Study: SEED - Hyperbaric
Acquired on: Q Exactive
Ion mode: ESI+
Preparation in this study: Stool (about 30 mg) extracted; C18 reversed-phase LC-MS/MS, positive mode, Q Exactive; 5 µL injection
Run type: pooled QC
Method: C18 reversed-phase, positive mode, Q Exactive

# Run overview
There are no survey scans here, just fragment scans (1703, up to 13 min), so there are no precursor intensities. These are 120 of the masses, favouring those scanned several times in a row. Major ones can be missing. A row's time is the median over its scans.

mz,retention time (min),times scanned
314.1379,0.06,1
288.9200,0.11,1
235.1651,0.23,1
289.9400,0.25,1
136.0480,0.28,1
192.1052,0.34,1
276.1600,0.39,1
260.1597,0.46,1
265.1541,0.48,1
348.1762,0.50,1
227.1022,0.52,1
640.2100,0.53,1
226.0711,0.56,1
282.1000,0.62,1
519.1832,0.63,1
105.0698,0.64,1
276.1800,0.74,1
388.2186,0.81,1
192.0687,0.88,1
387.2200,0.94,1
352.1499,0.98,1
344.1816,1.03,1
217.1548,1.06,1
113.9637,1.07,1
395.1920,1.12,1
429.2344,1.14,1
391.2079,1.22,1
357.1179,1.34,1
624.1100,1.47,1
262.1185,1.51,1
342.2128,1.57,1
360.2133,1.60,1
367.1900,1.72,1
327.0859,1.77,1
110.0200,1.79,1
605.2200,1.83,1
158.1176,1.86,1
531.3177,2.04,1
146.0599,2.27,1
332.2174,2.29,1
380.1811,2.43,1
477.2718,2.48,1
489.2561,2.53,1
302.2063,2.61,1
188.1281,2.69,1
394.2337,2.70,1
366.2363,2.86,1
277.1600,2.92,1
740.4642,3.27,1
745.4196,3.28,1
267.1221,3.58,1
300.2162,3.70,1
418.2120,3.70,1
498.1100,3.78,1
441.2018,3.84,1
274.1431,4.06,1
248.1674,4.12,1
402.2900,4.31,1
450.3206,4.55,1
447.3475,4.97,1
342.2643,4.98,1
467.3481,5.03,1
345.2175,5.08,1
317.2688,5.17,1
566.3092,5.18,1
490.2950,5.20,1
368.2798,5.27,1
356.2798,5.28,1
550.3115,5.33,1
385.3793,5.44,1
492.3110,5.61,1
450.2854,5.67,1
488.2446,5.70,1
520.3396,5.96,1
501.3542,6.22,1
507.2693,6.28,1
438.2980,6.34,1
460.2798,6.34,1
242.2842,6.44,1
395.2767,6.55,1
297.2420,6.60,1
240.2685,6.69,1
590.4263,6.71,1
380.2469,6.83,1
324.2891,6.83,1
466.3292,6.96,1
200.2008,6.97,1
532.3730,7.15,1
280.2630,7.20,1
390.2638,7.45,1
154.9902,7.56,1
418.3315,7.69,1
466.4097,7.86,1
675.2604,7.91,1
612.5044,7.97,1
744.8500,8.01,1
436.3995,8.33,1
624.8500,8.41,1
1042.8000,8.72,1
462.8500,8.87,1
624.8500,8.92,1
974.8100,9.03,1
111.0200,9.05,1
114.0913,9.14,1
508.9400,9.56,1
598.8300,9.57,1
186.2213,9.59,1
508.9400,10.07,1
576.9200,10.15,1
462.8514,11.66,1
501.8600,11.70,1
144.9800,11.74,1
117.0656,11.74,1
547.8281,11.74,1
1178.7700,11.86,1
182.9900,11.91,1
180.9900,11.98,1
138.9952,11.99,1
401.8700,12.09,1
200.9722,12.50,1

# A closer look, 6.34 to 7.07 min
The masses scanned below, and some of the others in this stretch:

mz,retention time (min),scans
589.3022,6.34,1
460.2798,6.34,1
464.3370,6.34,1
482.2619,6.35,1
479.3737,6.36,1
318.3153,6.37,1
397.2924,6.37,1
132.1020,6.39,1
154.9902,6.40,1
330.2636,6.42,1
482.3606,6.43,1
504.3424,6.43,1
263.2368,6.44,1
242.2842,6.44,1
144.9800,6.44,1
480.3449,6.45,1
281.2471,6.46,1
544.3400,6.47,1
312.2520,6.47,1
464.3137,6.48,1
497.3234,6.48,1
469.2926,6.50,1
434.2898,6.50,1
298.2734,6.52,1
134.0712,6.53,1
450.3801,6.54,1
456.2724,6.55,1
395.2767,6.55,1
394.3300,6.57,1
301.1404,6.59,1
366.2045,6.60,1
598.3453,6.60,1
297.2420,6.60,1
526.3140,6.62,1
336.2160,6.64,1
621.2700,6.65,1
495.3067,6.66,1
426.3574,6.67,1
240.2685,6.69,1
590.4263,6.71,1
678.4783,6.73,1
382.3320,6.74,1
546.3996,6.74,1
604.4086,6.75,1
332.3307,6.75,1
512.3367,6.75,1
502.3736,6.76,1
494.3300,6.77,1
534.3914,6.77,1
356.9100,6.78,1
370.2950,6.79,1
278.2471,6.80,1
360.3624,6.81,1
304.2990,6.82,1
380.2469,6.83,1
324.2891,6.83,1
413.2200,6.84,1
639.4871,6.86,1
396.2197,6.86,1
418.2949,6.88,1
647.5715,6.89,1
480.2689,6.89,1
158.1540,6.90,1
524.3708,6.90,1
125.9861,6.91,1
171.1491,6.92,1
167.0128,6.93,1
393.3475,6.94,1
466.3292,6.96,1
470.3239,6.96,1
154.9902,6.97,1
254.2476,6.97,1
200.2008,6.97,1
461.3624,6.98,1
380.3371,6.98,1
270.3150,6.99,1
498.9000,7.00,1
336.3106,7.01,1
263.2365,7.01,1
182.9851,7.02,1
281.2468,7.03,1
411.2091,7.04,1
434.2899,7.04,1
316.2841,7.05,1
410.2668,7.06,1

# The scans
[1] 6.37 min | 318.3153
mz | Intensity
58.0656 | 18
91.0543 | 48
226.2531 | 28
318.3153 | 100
Likely Benzalkonium, CCCCCCCCCCCCC[N+](C)(C)Cc1ccccc1 or a close isomer (C22H40N, [M]+).
Peak formulas, by exact mass: m/z 318.3153 C22H40N+ (precursor); m/z 226.2531 C15H32N+ (loss of C7H8); m/z 91.0543 C7H7+; m/z 58.0656 C3H8N+

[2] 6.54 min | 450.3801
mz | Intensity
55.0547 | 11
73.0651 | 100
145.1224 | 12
[M+NH4]+ of C24H48O6; a weak lead is 1,6,11,16,21,26-hexaoxacyclotriacontane, C1CCOCCCCOCCCCOCCCCOCCCCOCCCCOC1 or something close to it.
Chance of each structure for C24H48O6 [M+NH4]+: 1,6,11,16,21,26-hexaoxacyclotriacontane, C1CCOCCCCOCCCCOCCCCOCCCCOCCCCOC1 0.40; other 0.60
Peak formulas, by exact mass: m/z 145.1224 C8H17O2+; m/z 73.0651 C4H9O+; m/z 55.0547 C4H7+

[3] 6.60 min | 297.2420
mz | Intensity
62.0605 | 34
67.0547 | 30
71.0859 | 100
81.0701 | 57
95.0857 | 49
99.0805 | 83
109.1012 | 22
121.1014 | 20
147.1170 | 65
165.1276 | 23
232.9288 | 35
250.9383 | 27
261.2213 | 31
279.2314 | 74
Ion formula C18H33O3+; adduct and structure open.
Peak formulas, by exact mass: m/z 279.2314 C18H31O2+ (loss of H2O); m/z 261.2213 C18H29O+ (loss of 2 H2O); m/z 165.1276 C11H17O+ (loss of C7H16O2); m/z 147.1170 C11H15+; m/z 121.1014 C9H13+ (loss of C9H20O3); m/z 109.1012 C8H13+ (loss of C10H20O3); m/z 99.0805 C6H11O+ (loss of C12H22O2); m/z 95.0857 C7H11+; m/z 81.0701 C6H9+; m/z 71.0859 C5H11+; m/z 67.0547 C5H7+

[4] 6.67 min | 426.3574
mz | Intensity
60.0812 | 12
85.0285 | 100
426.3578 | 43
Ion formula C25H48NO4+; adduct and structure open.
Peak formulas, by exact mass: m/z 426.3578 C25H48NO4+ (precursor); m/z 85.0285 C4H5O2+; m/z 60.0812 C3H10N+

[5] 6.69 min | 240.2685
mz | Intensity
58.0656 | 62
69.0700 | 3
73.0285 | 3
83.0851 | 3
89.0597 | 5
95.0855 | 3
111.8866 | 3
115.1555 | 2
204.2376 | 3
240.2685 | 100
Ion formula probably C16H34N+. A better scan would help confirm this.
Peak formulas, by exact mass: m/z 240.2685 C16H34N+ (precursor); m/z 95.0855 C7H11+; m/z 83.0851 C6H11+ (loss of C10H23N); m/z 69.0700 C5H9+ (loss of C11H25N); m/z 58.0656 C3H8N+ (loss of C13H26)

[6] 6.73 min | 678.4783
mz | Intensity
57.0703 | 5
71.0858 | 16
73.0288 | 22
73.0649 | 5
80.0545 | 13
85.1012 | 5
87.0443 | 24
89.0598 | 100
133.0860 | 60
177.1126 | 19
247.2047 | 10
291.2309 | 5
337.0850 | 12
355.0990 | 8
Likely formula C35H64O11 ([M+NH4]+, ion C35H68NO11+).
Chance of each structure for C35H64O11 [M+NH4]+: CCCCCCCCCc1ccc(OCCOCCOCCOCCOCCOCCOCCOCCOCCOCCO)cc1 0.29; CCCCCCC(C)(C)c1ccc(OCCOCCOCCOCCOCCOCCOCCOCCOCCOCCO)cc1 0.14; CC(C)C(C)CC(C)(C)c1ccc(OCCOCCOCCOCCOCCOCCOCCOCCOCCOCCO)cc1 0.06; CC(C)CCCCCCc1ccc(OCCOCCOCCOCCOCCOCCOCCOCCOCCOCCO)cc1 0.03; other 0.48
Peak formulas, by exact mass: m/z 291.2309 C19H31O2+; m/z 247.2047 C17H27O+; m/z 177.1126 C8H17O4+; m/z 133.0860 C6H13O3+; m/z 89.0598 C4H9O2+; m/z 87.0443 C4H7O2+; m/z 85.1012 C6H13+; m/z 73.0649 C4H9O+; m/z 73.0288 C3H5O2+; m/z 71.0858 C5H11+; m/z 57.0703 C4H9+

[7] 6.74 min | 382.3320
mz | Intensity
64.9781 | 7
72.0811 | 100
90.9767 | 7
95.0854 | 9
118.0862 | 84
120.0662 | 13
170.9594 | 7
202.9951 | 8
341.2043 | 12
Tentatively the lipid FA 18:1 amide of valine (C23H43NO3, [M+H]+).
Peak formulas, by exact mass: m/z 120.0662 C4H10NO3+; m/z 118.0862 C5H12NO2+; m/z 95.0854 C7H11+; m/z 72.0811 C4H10N+

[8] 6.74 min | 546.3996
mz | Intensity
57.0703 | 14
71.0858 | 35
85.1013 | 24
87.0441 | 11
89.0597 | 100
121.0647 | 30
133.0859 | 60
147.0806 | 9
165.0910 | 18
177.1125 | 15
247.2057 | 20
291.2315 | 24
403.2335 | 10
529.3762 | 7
[M+NH4]+ of C29H52O8; a weak lead is CCCCCCCCCc1ccc(OCCOCCOCCOCCOCCOCCOCCO)cc1 or something close to it.
Chance of each structure for C29H52O8 [M+NH4]+: CCCCCCCCCc1ccc(OCCOCCOCCOCCOCCOCCOCCO)cc1 0.22; CCCCCCC(C)(C)c1ccc(OCCOCCOCCOCCOCCOCCOCCO)cc1 0.18; other 0.60
Peak formulas, by exact mass: m/z 529.3762 C29H53O8+ (loss of NH3); m/z 403.2335 C20H35O8+ (loss of C9H21N); m/z 291.2315 C19H31O2+; m/z 247.2057 C17H27O+; m/z 165.0910 C10H13O2+; m/z 147.0806 C10H11O+; m/z 121.0647 C8H9O+; m/z 87.0441 C4H7O2+; m/z 85.1013 C6H13+; m/z 71.0858 C5H11+; m/z 57.0703 C4H9+

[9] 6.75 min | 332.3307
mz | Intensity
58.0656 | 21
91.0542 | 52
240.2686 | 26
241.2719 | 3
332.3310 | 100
[M]+ of C23H42N: Benzyl-dimethyl-tetradecylammonium, CCCCCCCCCCCCCC[N+](C)(C)Cc1ccccc1, or an isomer much like it. Class: Benzene and substituted derivatives.
Peak formulas, by exact mass: m/z 332.3310 C23H42N+ (precursor); m/z 240.2686 C16H34N+ (loss of C7H8); m/z 91.0542 C7H7+; m/z 58.0656 C3H8N+

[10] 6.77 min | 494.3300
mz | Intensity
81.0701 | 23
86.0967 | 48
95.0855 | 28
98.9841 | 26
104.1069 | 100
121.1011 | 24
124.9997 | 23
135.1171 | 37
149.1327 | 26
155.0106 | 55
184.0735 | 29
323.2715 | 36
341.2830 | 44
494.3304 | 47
Ion formula probably C28H48NO4S+.
Peak formulas, by exact mass: m/z 494.3304 C28H48NO4S+ (precursor); m/z 341.2830 C24H37O+ (loss of C4H11NO3S); m/z 149.1327 C11H17+; m/z 135.1171 C10H15+; m/z 121.1011 C9H13+; m/z 104.1069 C5H14NO+; m/z 95.0855 C7H11+; m/z 86.0967 C5H12N+; m/z 81.0701 C6H9+

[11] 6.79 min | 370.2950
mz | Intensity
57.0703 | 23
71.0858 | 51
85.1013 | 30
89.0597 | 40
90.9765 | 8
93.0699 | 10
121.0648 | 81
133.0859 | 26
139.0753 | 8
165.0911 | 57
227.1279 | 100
Likely formula C21H36O4 ([M+NH4]+, ion C21H40NO4+). Class: Phenol ethers.
Peak formulas, by exact mass: m/z 227.1279 C12H19O4+ (loss of C9H21N); m/z 165.0911 C10H13O2+; m/z 139.0753 C8H11O2+; m/z 121.0648 C8H9O+; m/z 93.0699 C7H9+; m/z 85.1013 C6H13+; m/z 71.0858 C5H11+; m/z 57.0703 C4H9+

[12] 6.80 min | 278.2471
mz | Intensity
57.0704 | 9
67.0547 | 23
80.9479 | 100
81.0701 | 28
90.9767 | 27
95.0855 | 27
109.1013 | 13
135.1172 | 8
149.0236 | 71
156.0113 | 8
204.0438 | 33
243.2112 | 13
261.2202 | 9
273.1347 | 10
Ion formula probably C18H32NO+. Some main peaks are unassigned, so the spectrum may be mixed.

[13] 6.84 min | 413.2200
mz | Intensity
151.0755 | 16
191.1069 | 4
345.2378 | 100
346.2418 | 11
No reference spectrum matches. Formula candidates: C20H34N2O5P+ 0.08.

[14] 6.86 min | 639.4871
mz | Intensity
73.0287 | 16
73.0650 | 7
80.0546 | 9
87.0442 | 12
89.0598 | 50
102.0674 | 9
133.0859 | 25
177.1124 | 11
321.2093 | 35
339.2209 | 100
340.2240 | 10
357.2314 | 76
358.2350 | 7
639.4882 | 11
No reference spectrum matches. Formula: undetermined. Fragments with one fitting formula: 133.0859 C6H13O3+, 89.0598 C4H9O2+, 87.0442 C4H7O2+, 73.0650 C4H9O+, 73.0287 C3H5O2+. Possible markers: 133.0859 (polyethylene glycol unit), 89.0598 (polyethylene glycol unit).

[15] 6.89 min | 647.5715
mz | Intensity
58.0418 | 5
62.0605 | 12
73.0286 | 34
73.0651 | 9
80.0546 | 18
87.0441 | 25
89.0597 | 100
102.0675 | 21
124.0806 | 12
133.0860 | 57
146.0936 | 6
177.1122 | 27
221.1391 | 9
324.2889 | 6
Ion formula C40H75N2O4+; adduct and structure open. A better scan would help confirm this.
Peak formulas, by exact mass: m/z 324.2889 C20H38NO2+; m/z 87.0441 C4H7O2+; m/z 73.0651 C4H9O+; m/z 73.0286 C3H5O2+; m/z 62.0605 C2H8NO+

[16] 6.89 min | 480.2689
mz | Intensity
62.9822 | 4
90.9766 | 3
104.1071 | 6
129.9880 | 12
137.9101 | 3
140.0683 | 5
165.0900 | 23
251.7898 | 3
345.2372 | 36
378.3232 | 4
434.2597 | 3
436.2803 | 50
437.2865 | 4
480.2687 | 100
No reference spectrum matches. Formula candidates: C24H38N3O7+ 0.20. Neutral losses: CO2 to 436.2803. Fragments with one fitting formula: 104.1071 C5H14NO+.

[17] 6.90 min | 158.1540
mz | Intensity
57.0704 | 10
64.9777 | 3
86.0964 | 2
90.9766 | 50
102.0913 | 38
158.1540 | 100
Likely formula C9H19NO ([M+H]+, ion C9H20NO+).

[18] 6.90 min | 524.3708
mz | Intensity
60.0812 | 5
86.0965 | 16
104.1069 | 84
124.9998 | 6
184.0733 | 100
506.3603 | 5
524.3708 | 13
Fragments are those of a lysophosphatidylcholine. Mass fits LPC 18:0, C26H54NO7P, as [M+H]+.
Peak formulas, by exact mass: m/z 524.3708 C26H55NO7P+ (precursor); m/z 506.3603 C26H53NO6P+ (loss of H2O); m/z 184.0733 C5H15NO4P+; m/z 124.9998 C2H6O4P+; m/z 104.1069 C5H14NO+; m/z 86.0965 C5H12N+; m/z 60.0812 C3H10N+

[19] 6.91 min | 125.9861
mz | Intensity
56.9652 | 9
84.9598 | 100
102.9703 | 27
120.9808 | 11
Probably not a sample metabolite as such: calcium adduct ion, CaC3H4NO2+.

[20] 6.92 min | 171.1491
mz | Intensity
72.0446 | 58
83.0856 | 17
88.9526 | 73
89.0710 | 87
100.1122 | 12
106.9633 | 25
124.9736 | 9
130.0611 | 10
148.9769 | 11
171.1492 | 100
Likely formula C9H18N2O ([M+H]+, ion C9H19N2O+).
Chance of each structure for C9H18N2O [M+H]+: 3-Cyclohexyl-1,1-dimethylurea, CN(C)C(=O)NC1CCCCC1 0.31; 1-Cyclohexyl-3-ethylurea, CCNC(=O)NC1CCCCC1 0.04; other 0.65
Peak formulas, by exact mass: m/z 171.1492 C9H19N2O+ (precursor); m/z 100.1122 C6H14N+ (loss of C3H5NO); m/z 89.0710 C3H9N2O+ (loss of C6H10); m/z 83.0856 C6H11+ (loss of C3H8N2O); m/z 72.0446 C3H6NO+ (loss of C6H13N)

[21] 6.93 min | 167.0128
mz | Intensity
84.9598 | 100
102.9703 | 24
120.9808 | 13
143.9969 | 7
Reads as inorganic or metal-containing ion.

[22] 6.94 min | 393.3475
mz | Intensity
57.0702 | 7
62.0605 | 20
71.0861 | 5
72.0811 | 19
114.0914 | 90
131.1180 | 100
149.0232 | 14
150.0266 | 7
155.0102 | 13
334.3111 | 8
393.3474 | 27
Likely formula C24H44N2O2 ([M+H]+, ion C24H45N2O2+).
Peak formulas, by exact mass: m/z 393.3474 C24H45N2O2+ (precursor); m/z 334.3111 C22H40NO+ (loss of C2H5NO); m/z 131.1180 C6H15N2O+; m/z 114.0914 C6H12NO+; m/z 72.0811 C4H10N+; m/z 71.0861 C5H11+; m/z 62.0605 C2H8NO+; m/z 57.0702 C4H9+

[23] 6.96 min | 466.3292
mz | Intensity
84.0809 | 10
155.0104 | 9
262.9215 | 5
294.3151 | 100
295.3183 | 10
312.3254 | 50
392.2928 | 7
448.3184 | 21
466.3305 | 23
Likely formula C23H48NO6P ([M+H]+, ion C23H49NO6P+).
Peak formulas, by exact mass: m/z 466.3305 C23H49NO6P+ (precursor); m/z 448.3184 C23H47NO5P+ (loss of H2O); m/z 392.2928 C20H43NO4P+ (loss of C3H6O2); m/z 312.3254 C20H42NO+ (loss of C3H7O5P); m/z 294.3151 C20H40N+ (loss of C3H9O6P); m/z 155.0104 C3H8O5P+; m/z 84.0809 C5H10N+

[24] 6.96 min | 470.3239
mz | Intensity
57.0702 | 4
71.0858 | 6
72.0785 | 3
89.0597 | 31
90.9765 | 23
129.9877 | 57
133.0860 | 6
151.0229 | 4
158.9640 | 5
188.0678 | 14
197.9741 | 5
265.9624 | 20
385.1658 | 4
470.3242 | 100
Ion formula C27H45NNaO4+; adduct and structure open. A better scan would help confirm this.

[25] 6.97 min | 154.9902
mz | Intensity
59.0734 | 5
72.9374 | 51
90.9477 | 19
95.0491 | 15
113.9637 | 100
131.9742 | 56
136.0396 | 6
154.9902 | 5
Reads as inorganic or metal-containing ion.

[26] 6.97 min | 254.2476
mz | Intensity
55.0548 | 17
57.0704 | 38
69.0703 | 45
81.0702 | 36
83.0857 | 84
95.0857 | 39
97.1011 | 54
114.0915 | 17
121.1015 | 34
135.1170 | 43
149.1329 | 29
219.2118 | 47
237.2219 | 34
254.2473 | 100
Likely formula C16H31NO ([M+H]+, ion C16H32NO+).
Peak formulas, by exact mass: m/z 254.2473 C16H32NO+ (precursor); m/z 237.2219 C16H29O+ (loss of NH3); m/z 219.2118 C16H27+ (loss of H2O + NH3); m/z 135.1170 C10H15+; m/z 121.1015 C9H13+; m/z 114.0915 C6H12NO+ (loss of C10H20); m/z 97.1011 C7H13+ (loss of C9H19NO); m/z 95.0857 C7H11+ (loss of C9H21NO); m/z 83.0857 C6H11+ (loss of C10H21NO); m/z 81.0702 C6H9+ (loss of C10H23NO); m/z 69.0703 C5H9+ (loss of C11H23NO); m/z 57.0704 C4H9+ (loss of C12H23NO); m/z 55.0548 C4H7+ (loss of C12H25NO)

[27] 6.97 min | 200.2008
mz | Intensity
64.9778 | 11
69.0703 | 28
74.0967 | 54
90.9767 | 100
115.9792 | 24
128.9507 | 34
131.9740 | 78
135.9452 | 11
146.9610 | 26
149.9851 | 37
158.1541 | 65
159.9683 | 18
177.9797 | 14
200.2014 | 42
Ion formula probably C12H26NO+. A better scan would help confirm this. Some main peaks are unassigned, so the spectrum may be mixed.

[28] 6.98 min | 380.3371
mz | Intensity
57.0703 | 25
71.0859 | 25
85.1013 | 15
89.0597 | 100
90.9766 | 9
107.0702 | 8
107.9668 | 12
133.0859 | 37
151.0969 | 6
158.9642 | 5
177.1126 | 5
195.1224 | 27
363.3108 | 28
Likely 3,6,9,12-Tetraoxatetracosan-1-ol, CCCCCCCCCCCCOCCOCCOCCOCCO or a close isomer (C20H42O5, [M+NH4]+). Class: Organooxygen compounds.
Peak formulas, by exact mass: m/z 363.3108 C20H43O5+ (loss of NH3); m/z 195.1224 C8H19O5+ (loss of C12H27N); m/z 151.0969 C6H15O4+; m/z 107.0702 C4H11O3+; m/z 85.1013 C6H13+; m/z 71.0859 C5H11+; m/z 57.0703 C4H9+

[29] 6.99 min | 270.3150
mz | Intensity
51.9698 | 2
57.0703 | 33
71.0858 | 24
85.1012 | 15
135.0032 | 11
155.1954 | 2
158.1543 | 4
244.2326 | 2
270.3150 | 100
Ion formula C18H40N+; adduct and structure open. Class: Organonitrogen compounds.
Peak formulas, by exact mass: m/z 270.3150 C18H40N+ (precursor); m/z 85.1012 C6H13+ (loss of C12H27N); m/z 71.0858 C5H11+ (loss of C13H29N); m/z 57.0703 C4H9+

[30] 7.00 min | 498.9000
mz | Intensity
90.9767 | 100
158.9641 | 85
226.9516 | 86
Reads as salt cluster ion.

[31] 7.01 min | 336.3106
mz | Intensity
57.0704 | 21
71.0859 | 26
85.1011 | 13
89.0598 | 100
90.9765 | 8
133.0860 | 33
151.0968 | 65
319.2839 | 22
[M+NH4]+ of C18H38O4; a weak lead is Triethylene Glycol Monododecyl Ether, CCCCCCCCCCCCOCCOCCOCCO or something close to it.
Peak formulas, by exact mass: m/z 319.2839 C18H39O4+ (loss of NH3); m/z 151.0968 C6H15O4+ (loss of C12H27N); m/z 85.1011 C6H13+; m/z 71.0859 C5H11+; m/z 57.0704 C4H9+

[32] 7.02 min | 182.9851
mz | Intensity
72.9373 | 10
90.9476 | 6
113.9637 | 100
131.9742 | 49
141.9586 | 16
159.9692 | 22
Reads as inorganic or metal-containing ion.

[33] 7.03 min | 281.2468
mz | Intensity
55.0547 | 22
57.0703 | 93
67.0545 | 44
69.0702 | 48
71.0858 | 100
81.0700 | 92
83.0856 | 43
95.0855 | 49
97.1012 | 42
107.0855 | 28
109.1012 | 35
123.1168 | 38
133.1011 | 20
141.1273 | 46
Ion formula C18H33O2+; adduct and structure open.
Peak formulas, by exact mass: m/z 141.1273 C9H17O+ (loss of C9H16O); m/z 133.1011 C10H13+; m/z 123.1168 C9H15+ (loss of C9H18O2); m/z 109.1012 C8H13+ (loss of C10H20O2); m/z 107.0855 C8H11+ (loss of C10H22O2); m/z 97.1012 C7H13+ (loss of C11H20O2); m/z 95.0855 C7H11+ (loss of C11H22O2); m/z 83.0856 C6H11+ (loss of C12H22O2); m/z 81.0700 C6H9+; m/z 71.0858 C5H11+; m/z 69.0702 C5H9+; m/z 67.0545 C5H7+; m/z 57.0703 C4H9+; m/z 55.0547 C4H7+

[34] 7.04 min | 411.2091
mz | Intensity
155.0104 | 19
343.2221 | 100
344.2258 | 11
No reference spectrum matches. Formula candidates: C18H32N2NaO7+ 0.10.

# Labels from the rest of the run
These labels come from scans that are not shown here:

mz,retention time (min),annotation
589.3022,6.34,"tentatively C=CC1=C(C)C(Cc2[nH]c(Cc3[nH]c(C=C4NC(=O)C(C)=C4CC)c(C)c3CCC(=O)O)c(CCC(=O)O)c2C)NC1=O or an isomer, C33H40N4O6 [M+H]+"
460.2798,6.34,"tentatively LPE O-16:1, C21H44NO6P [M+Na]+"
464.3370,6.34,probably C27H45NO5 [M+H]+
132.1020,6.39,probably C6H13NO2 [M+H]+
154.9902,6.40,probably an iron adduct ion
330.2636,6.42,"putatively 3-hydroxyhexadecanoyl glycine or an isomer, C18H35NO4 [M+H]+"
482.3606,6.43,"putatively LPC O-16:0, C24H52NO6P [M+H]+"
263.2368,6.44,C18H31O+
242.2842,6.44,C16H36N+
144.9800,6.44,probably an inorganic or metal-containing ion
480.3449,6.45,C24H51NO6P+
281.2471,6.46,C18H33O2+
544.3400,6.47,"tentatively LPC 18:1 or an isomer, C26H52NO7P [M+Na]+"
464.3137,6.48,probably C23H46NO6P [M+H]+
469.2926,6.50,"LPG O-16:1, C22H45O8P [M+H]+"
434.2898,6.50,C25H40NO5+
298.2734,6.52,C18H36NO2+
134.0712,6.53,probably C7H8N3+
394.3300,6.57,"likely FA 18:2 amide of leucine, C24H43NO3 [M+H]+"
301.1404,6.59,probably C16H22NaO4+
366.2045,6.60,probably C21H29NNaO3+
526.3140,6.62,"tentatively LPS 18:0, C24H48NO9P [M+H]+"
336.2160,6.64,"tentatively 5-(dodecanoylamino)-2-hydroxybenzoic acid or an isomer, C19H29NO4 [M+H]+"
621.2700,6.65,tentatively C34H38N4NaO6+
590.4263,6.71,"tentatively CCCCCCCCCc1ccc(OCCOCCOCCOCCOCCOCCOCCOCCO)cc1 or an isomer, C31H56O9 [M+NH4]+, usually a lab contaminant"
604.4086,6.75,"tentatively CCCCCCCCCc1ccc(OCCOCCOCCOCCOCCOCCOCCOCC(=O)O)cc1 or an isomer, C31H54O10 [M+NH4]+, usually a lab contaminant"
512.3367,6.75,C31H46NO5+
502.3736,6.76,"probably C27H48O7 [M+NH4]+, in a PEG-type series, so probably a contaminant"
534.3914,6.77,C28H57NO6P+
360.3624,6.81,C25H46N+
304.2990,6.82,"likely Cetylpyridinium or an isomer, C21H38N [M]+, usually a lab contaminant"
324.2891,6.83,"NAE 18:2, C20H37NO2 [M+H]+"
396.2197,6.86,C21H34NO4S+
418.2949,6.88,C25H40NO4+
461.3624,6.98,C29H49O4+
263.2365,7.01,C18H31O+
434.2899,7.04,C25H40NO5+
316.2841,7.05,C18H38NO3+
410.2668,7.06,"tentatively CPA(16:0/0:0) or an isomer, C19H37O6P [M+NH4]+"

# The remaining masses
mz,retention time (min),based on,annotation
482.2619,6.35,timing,probably [M+2Na-H]+ of the molecule that gives 460.2798 (tentatively LPE O-16:1)
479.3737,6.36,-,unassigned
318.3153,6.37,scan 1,"likely Benzalkonium or an isomer, C22H40N [M]+, usually a lab contaminant"
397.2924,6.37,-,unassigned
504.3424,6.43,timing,probably [M+Na]+ of the molecule that gives 482.3606 (putatively LPC O-16:0)
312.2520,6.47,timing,probably [M+H-H2O]+ of the molecule that gives 330.2636 (putatively 3-hydroxyhexadecanoyl glycine or an isomer)
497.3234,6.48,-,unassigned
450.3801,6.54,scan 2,"tentatively 1,6,11,16,21,26-hexaoxacyclotriacontane or an isomer, C24H48O6 [M+NH4]+, usually a lab contaminant"
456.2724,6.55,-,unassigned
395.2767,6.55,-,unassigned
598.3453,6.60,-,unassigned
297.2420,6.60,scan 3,C18H33O3+
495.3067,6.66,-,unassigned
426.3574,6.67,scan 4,C25H48NO4+
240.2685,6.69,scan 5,tentatively C16H34N+
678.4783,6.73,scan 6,probably C35H64O11 [M+NH4]+
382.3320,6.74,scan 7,"tentatively FA 18:1 amide of valine, C23H43NO3 [M+H]+"
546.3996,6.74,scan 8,"tentatively CCCCCCCCCc1ccc(OCCOCCOCCOCCOCCOCCOCCO)cc1 or an isomer, C29H52O8 [M+NH4]+, usually a lab contaminant"
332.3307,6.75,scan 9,"Benzyl-dimethyl-tetradecylammonium or an isomer, C23H42N [M]+, usually a lab contaminant"
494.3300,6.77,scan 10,tentatively C28H48NO4S+
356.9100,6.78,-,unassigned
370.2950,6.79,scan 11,"probably C21H36O4 [M+NH4]+, in a PEG-type series, so probably a contaminant"
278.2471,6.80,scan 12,tentatively C18H32NO+ (the spectrum may be mixed)
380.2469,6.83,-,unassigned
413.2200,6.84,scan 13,unassigned
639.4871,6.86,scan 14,unassigned
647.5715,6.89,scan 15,probably C40H75N2O4+
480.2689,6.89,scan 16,unassigned
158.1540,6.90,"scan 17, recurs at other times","probably C9H19NO [M+H]+ (perhaps background, or a peak's tail)"
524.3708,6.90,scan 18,"LPC 18:0, C26H54NO7P [M+H]+"
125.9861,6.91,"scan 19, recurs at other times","probably a calcium adduct ion (perhaps background, or a peak's tail)"
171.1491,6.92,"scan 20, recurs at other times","probably C9H18N2O [M+H]+ (perhaps background, or a peak's tail)"
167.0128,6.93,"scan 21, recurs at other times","probably an inorganic or metal-containing ion (perhaps background, or a peak's tail)"
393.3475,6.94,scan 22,probably C24H44N2O2 [M+H]+
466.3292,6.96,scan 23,probably C23H48NO6P [M+H]+
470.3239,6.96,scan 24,probably C27H45NNaO4+
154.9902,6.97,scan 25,probably an inorganic or metal-containing ion
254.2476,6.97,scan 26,probably C16H31NO [M+H]+
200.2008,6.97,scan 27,tentatively C12H26NO+ (the spectrum may be mixed)
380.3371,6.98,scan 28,"likely 3,6,9,12-Tetraoxatetracosan-1-ol or an isomer, C20H42O5 [M+NH4]+, usually a lab contaminant"
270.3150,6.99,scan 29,C18H40N+
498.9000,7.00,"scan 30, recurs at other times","probably a salt cluster ion (perhaps background, or a peak's tail)"
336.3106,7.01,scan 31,"tentatively Triethylene Glycol Monododecyl Ether or an isomer, C18H38O4 [M+NH4]+, usually a lab contaminant"
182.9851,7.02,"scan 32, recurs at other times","probably an inorganic or metal-containing ion (perhaps background, or a peak's tail)"
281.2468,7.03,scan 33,C18H33O2+
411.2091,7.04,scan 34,unassigned

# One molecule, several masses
- At 6.34 min, 2 masses probably come from one molecule, tentatively LPE O-16:1 (C21H44NO6P): 460.2798 [M+Na]+ and 482.2619 [M+2Na-H]+.
- At 6.42 min, 2 masses probably come from one molecule, putatively 3-hydroxyhexadecanoyl glycine or an isomer (C18H35NO4): 330.2636 [M+H]+ and 312.2520 [M+H-H2O]+.
- At 6.43 min, 2 masses probably come from one molecule, putatively LPC O-16:0 (C24H52NO6P): 482.3606 [M+H]+ and 504.3424 [M+Na]+.